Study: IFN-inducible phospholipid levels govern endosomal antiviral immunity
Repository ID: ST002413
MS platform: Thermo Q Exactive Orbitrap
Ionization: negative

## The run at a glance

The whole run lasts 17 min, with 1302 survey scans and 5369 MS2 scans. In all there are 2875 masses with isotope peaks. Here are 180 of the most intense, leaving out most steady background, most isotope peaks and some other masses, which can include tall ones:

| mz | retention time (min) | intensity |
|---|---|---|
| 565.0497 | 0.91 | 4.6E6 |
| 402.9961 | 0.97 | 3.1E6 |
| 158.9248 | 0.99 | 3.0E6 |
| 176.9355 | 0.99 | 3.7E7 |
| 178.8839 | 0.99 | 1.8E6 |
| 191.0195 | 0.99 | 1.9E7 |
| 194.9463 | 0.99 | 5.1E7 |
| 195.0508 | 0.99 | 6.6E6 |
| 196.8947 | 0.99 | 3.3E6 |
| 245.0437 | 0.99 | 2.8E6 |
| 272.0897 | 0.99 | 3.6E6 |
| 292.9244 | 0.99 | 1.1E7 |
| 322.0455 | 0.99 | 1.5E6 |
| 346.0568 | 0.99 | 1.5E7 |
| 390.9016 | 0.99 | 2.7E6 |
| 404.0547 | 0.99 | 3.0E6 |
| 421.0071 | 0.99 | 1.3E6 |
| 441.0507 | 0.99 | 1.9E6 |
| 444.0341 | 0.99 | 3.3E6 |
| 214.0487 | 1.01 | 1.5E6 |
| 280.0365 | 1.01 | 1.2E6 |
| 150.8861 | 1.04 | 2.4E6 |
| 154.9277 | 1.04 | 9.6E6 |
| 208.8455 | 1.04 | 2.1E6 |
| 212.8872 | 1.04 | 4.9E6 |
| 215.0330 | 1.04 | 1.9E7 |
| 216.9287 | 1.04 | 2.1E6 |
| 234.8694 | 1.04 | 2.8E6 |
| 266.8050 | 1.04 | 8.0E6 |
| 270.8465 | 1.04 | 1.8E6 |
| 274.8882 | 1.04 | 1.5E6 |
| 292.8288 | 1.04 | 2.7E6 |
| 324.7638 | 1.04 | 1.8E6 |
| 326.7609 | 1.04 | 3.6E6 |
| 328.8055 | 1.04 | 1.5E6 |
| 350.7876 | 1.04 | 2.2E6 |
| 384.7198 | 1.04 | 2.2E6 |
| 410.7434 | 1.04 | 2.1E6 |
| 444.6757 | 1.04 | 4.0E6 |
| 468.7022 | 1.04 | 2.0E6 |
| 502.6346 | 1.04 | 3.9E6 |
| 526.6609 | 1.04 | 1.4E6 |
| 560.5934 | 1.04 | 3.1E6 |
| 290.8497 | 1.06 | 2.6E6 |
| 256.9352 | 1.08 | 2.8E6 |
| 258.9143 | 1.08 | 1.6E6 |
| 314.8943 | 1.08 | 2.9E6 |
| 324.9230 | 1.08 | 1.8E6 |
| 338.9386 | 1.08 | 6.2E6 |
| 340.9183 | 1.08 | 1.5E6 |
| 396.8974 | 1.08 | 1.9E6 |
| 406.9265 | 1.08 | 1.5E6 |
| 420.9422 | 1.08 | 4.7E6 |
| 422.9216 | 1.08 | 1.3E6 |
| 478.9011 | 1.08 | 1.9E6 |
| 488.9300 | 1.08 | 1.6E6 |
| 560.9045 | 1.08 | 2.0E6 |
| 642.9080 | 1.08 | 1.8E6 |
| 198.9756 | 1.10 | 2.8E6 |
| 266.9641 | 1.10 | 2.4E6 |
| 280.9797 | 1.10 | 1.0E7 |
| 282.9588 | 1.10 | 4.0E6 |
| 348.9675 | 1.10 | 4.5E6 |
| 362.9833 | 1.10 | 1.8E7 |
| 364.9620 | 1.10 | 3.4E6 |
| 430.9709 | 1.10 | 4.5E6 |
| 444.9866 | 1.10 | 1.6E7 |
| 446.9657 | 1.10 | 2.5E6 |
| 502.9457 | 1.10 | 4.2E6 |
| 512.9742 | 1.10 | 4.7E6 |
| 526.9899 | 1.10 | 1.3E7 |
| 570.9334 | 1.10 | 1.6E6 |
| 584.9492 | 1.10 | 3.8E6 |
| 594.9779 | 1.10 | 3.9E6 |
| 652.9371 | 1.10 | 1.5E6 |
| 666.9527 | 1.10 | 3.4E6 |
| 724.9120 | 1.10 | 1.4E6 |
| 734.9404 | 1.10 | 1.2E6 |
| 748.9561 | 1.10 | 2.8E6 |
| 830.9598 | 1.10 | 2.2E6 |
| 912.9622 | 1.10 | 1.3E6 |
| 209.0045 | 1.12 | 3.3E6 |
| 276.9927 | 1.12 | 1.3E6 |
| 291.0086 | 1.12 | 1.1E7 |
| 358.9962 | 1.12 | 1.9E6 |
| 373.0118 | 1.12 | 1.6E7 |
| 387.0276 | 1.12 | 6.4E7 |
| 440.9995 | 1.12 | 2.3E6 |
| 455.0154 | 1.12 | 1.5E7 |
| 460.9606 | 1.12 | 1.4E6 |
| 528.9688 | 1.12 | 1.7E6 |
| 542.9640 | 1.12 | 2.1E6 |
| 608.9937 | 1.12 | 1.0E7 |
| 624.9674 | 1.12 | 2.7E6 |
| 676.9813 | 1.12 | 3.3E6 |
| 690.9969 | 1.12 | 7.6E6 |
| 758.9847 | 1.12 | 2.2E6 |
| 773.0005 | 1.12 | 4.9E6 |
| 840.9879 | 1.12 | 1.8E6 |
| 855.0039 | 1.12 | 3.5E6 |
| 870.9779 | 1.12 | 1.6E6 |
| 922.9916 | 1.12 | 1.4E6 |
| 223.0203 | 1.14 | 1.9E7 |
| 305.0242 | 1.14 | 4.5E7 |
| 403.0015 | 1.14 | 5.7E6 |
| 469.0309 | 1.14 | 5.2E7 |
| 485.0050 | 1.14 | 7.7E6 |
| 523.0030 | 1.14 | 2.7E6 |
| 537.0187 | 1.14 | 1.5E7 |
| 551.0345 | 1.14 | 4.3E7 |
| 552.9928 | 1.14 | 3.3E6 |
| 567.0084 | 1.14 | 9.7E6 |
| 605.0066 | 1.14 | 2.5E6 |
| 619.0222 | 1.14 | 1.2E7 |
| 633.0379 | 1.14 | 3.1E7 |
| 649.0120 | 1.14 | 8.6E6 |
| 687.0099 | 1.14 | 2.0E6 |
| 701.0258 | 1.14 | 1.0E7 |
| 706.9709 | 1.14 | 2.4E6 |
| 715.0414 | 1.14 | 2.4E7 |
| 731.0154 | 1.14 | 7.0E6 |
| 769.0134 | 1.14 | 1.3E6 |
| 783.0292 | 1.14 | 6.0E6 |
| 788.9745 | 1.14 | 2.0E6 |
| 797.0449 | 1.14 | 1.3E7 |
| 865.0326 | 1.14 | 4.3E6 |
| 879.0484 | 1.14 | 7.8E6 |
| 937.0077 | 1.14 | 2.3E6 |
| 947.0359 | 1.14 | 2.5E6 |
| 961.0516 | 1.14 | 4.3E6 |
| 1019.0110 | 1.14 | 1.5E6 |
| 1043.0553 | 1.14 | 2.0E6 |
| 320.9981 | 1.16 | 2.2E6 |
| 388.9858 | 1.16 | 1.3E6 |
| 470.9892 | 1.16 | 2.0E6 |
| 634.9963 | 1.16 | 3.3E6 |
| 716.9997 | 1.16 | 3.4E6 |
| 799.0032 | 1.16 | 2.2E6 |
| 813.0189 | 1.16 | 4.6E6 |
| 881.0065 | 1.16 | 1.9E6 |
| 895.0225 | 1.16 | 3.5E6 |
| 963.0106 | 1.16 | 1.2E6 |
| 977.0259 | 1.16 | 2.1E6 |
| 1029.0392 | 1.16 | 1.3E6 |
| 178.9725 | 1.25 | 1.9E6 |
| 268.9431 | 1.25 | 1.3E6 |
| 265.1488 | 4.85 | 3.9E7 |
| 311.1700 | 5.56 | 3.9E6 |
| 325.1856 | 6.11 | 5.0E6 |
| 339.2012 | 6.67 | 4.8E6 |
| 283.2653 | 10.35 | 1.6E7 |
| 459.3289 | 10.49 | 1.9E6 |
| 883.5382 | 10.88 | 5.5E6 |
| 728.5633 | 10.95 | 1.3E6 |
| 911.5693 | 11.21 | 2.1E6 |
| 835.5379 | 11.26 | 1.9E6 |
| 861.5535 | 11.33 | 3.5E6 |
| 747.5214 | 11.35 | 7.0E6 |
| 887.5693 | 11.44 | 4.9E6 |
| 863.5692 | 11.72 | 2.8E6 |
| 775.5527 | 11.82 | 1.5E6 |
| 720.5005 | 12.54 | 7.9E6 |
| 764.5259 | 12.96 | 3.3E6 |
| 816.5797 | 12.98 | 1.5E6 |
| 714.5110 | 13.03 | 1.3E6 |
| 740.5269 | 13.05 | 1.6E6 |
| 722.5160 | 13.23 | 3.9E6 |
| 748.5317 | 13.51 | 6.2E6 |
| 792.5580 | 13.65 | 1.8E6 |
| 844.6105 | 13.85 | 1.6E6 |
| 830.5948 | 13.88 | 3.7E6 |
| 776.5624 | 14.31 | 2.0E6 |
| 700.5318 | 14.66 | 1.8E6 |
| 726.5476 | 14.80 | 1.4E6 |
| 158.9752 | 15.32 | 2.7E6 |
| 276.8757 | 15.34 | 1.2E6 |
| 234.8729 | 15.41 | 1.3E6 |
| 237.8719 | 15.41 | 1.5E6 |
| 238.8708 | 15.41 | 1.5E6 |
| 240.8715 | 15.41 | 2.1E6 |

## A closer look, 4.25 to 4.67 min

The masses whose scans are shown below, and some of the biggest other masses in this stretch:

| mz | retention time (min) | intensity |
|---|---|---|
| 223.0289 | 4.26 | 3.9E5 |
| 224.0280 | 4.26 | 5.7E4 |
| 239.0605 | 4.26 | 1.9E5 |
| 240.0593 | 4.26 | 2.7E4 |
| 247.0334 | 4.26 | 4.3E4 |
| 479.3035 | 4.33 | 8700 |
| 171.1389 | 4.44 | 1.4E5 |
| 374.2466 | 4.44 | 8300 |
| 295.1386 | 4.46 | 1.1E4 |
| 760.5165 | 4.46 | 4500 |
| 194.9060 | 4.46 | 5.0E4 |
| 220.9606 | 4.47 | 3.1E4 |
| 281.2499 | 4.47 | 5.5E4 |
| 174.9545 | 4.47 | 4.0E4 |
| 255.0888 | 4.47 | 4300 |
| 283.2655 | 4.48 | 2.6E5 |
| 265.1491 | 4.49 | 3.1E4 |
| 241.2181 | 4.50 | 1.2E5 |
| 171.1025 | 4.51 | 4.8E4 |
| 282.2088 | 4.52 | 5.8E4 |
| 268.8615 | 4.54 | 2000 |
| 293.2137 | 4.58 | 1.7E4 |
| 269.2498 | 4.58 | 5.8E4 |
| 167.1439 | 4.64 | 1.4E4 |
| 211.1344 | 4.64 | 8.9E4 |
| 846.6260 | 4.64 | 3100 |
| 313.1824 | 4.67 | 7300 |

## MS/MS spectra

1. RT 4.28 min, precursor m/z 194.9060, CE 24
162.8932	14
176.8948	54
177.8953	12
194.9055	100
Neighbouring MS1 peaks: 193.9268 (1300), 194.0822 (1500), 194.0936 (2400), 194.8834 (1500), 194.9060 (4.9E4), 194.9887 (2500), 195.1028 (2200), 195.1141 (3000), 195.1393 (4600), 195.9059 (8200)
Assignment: Reads as inorganic or metal-containing ion. (p = 0.80)

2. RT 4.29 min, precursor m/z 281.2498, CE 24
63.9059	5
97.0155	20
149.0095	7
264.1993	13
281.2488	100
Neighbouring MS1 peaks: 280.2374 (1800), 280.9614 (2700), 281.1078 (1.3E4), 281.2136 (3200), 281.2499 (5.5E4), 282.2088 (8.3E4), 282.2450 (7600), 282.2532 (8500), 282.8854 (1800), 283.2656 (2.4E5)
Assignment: Composition C18H33O2-; not identified further.

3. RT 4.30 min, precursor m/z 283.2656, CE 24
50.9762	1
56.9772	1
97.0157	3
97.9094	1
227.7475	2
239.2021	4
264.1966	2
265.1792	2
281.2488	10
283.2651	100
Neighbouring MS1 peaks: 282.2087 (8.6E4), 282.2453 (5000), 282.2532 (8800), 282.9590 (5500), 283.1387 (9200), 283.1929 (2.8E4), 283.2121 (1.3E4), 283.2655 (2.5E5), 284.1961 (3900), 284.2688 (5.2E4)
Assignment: Ion C18H35O2-, likely [M-H]- of C18H36O2; structure open.

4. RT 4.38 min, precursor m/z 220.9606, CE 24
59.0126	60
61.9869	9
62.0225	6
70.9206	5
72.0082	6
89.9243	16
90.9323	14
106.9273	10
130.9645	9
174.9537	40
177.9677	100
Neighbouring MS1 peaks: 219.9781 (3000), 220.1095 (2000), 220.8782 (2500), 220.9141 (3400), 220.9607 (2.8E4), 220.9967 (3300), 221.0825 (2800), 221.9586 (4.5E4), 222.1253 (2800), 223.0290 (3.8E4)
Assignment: Reads as inorganic or metal-containing ion. (p = 0.80)

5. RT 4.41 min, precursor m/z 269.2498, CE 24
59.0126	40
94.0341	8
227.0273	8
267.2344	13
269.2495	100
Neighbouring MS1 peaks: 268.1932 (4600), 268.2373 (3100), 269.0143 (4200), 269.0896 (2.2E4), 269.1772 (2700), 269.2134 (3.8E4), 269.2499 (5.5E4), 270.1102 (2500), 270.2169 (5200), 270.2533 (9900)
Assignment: Composition C17H33O2-; not identified further. The spectrum may be mixed.

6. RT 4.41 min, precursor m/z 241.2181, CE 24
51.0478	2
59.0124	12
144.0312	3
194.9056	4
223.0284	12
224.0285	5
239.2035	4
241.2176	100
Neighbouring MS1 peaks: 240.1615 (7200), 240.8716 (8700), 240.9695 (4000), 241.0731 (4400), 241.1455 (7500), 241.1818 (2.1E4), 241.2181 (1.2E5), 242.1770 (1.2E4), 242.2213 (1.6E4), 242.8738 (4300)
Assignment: Ion C15H29O2-, likely [M-H]- of C15H30O2; structure open.

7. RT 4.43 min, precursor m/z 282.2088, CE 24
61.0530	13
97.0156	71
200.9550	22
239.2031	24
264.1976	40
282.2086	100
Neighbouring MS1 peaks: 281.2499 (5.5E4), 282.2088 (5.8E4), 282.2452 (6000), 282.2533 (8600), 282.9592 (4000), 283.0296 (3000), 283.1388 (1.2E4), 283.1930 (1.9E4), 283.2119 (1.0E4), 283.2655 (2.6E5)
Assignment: Tentative composition C16H28NO3-.

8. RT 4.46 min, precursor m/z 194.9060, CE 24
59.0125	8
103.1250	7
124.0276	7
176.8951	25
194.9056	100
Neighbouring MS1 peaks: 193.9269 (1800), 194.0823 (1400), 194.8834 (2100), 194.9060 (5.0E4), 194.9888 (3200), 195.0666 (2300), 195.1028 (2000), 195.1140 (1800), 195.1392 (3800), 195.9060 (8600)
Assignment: Reads as inorganic or metal-containing ion. A better scan would help confirm this. (p = 0.78)

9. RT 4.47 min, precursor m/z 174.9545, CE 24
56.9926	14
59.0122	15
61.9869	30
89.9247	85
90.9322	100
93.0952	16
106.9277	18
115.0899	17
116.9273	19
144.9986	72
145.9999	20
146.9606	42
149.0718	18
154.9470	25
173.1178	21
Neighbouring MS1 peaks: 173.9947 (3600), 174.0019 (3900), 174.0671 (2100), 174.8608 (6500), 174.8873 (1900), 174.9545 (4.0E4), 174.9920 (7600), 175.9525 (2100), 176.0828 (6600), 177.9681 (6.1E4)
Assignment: Reads as inorganic or metal-containing ion. (p = 0.80)

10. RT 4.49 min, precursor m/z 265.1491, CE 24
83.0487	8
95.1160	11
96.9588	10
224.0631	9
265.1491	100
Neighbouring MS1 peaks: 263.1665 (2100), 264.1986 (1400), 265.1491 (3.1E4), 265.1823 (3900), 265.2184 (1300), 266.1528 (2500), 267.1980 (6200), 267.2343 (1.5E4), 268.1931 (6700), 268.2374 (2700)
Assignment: Tentative composition C12H25O4S-.

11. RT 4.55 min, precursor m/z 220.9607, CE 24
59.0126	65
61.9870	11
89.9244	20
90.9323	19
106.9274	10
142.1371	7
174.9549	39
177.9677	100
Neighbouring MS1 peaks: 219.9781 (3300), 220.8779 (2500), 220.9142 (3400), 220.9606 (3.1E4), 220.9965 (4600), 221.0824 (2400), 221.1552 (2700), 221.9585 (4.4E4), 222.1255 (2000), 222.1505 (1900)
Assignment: Reads as inorganic or metal-containing ion. (p = 0.80)

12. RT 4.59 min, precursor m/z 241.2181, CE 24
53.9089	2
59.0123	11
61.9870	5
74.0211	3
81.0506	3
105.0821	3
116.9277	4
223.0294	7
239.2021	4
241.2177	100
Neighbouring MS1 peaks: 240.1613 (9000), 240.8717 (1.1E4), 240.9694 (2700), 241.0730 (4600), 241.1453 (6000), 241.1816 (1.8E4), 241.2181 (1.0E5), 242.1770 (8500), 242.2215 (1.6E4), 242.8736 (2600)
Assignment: Tentative composition C15H29O2-.

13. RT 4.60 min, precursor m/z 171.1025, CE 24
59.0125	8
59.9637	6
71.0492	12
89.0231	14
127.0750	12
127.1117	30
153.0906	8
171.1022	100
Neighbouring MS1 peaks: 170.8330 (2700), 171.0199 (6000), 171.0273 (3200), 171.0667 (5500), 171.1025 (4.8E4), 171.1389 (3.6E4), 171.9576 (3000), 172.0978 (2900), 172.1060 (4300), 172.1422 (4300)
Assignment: Losses from the precursor: CO2 to 127.1117. No confident formula. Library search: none. The spectrum may be mixed.

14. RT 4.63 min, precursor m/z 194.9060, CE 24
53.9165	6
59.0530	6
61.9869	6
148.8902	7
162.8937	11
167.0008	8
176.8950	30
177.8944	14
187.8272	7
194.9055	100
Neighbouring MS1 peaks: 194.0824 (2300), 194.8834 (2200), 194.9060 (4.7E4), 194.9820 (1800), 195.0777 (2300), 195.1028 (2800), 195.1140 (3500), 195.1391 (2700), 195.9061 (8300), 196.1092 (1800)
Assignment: Reads as inorganic or metal-containing ion. (p = 0.80)

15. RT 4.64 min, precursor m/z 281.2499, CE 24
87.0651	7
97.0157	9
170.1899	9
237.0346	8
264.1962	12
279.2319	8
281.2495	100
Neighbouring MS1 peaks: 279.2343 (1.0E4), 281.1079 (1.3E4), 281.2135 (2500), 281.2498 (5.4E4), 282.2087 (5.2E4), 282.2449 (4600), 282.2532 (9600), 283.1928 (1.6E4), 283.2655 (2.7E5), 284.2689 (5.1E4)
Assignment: Tentative composition C18H33O2-. A better scan would help confirm this.

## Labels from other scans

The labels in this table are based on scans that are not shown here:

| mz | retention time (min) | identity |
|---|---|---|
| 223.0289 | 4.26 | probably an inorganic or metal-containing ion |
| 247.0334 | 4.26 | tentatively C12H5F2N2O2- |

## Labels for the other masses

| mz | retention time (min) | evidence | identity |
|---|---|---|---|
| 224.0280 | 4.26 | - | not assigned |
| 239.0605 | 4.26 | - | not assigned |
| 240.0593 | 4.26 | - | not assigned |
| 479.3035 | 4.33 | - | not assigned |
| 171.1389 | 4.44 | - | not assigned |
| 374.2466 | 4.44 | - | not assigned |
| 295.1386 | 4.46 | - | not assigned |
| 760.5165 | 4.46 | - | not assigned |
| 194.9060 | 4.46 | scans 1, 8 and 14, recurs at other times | probably an inorganic or metal-containing ion (perhaps background, or a peak's tail) |
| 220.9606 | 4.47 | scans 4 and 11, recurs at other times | probably an inorganic or metal-containing ion (perhaps background, or a peak's tail) |
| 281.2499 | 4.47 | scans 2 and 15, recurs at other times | probably C18H33O2- (perhaps background, or a peak's tail) |
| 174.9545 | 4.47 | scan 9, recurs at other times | probably an inorganic or metal-containing ion (perhaps background, or a peak's tail) |
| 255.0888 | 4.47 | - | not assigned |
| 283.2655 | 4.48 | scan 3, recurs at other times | probably C18H36O2 [M-H]- (perhaps background, or a peak's tail) |
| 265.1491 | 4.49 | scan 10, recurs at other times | tentatively C12H25O4S- (perhaps background, or a peak's tail) |
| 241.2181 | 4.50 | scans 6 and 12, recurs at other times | probably C15H30O2 [M-H]- (perhaps background, or a peak's tail) |
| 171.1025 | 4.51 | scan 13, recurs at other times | not assigned (perhaps background, or a peak's tail) |
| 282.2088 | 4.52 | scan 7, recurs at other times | tentatively C16H28NO3- (perhaps background, or a peak's tail) |
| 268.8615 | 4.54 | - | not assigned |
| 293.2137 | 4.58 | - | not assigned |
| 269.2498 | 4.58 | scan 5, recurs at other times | probably C17H33O2- (the spectrum may be mixed) (perhaps background, or a peak's tail) |
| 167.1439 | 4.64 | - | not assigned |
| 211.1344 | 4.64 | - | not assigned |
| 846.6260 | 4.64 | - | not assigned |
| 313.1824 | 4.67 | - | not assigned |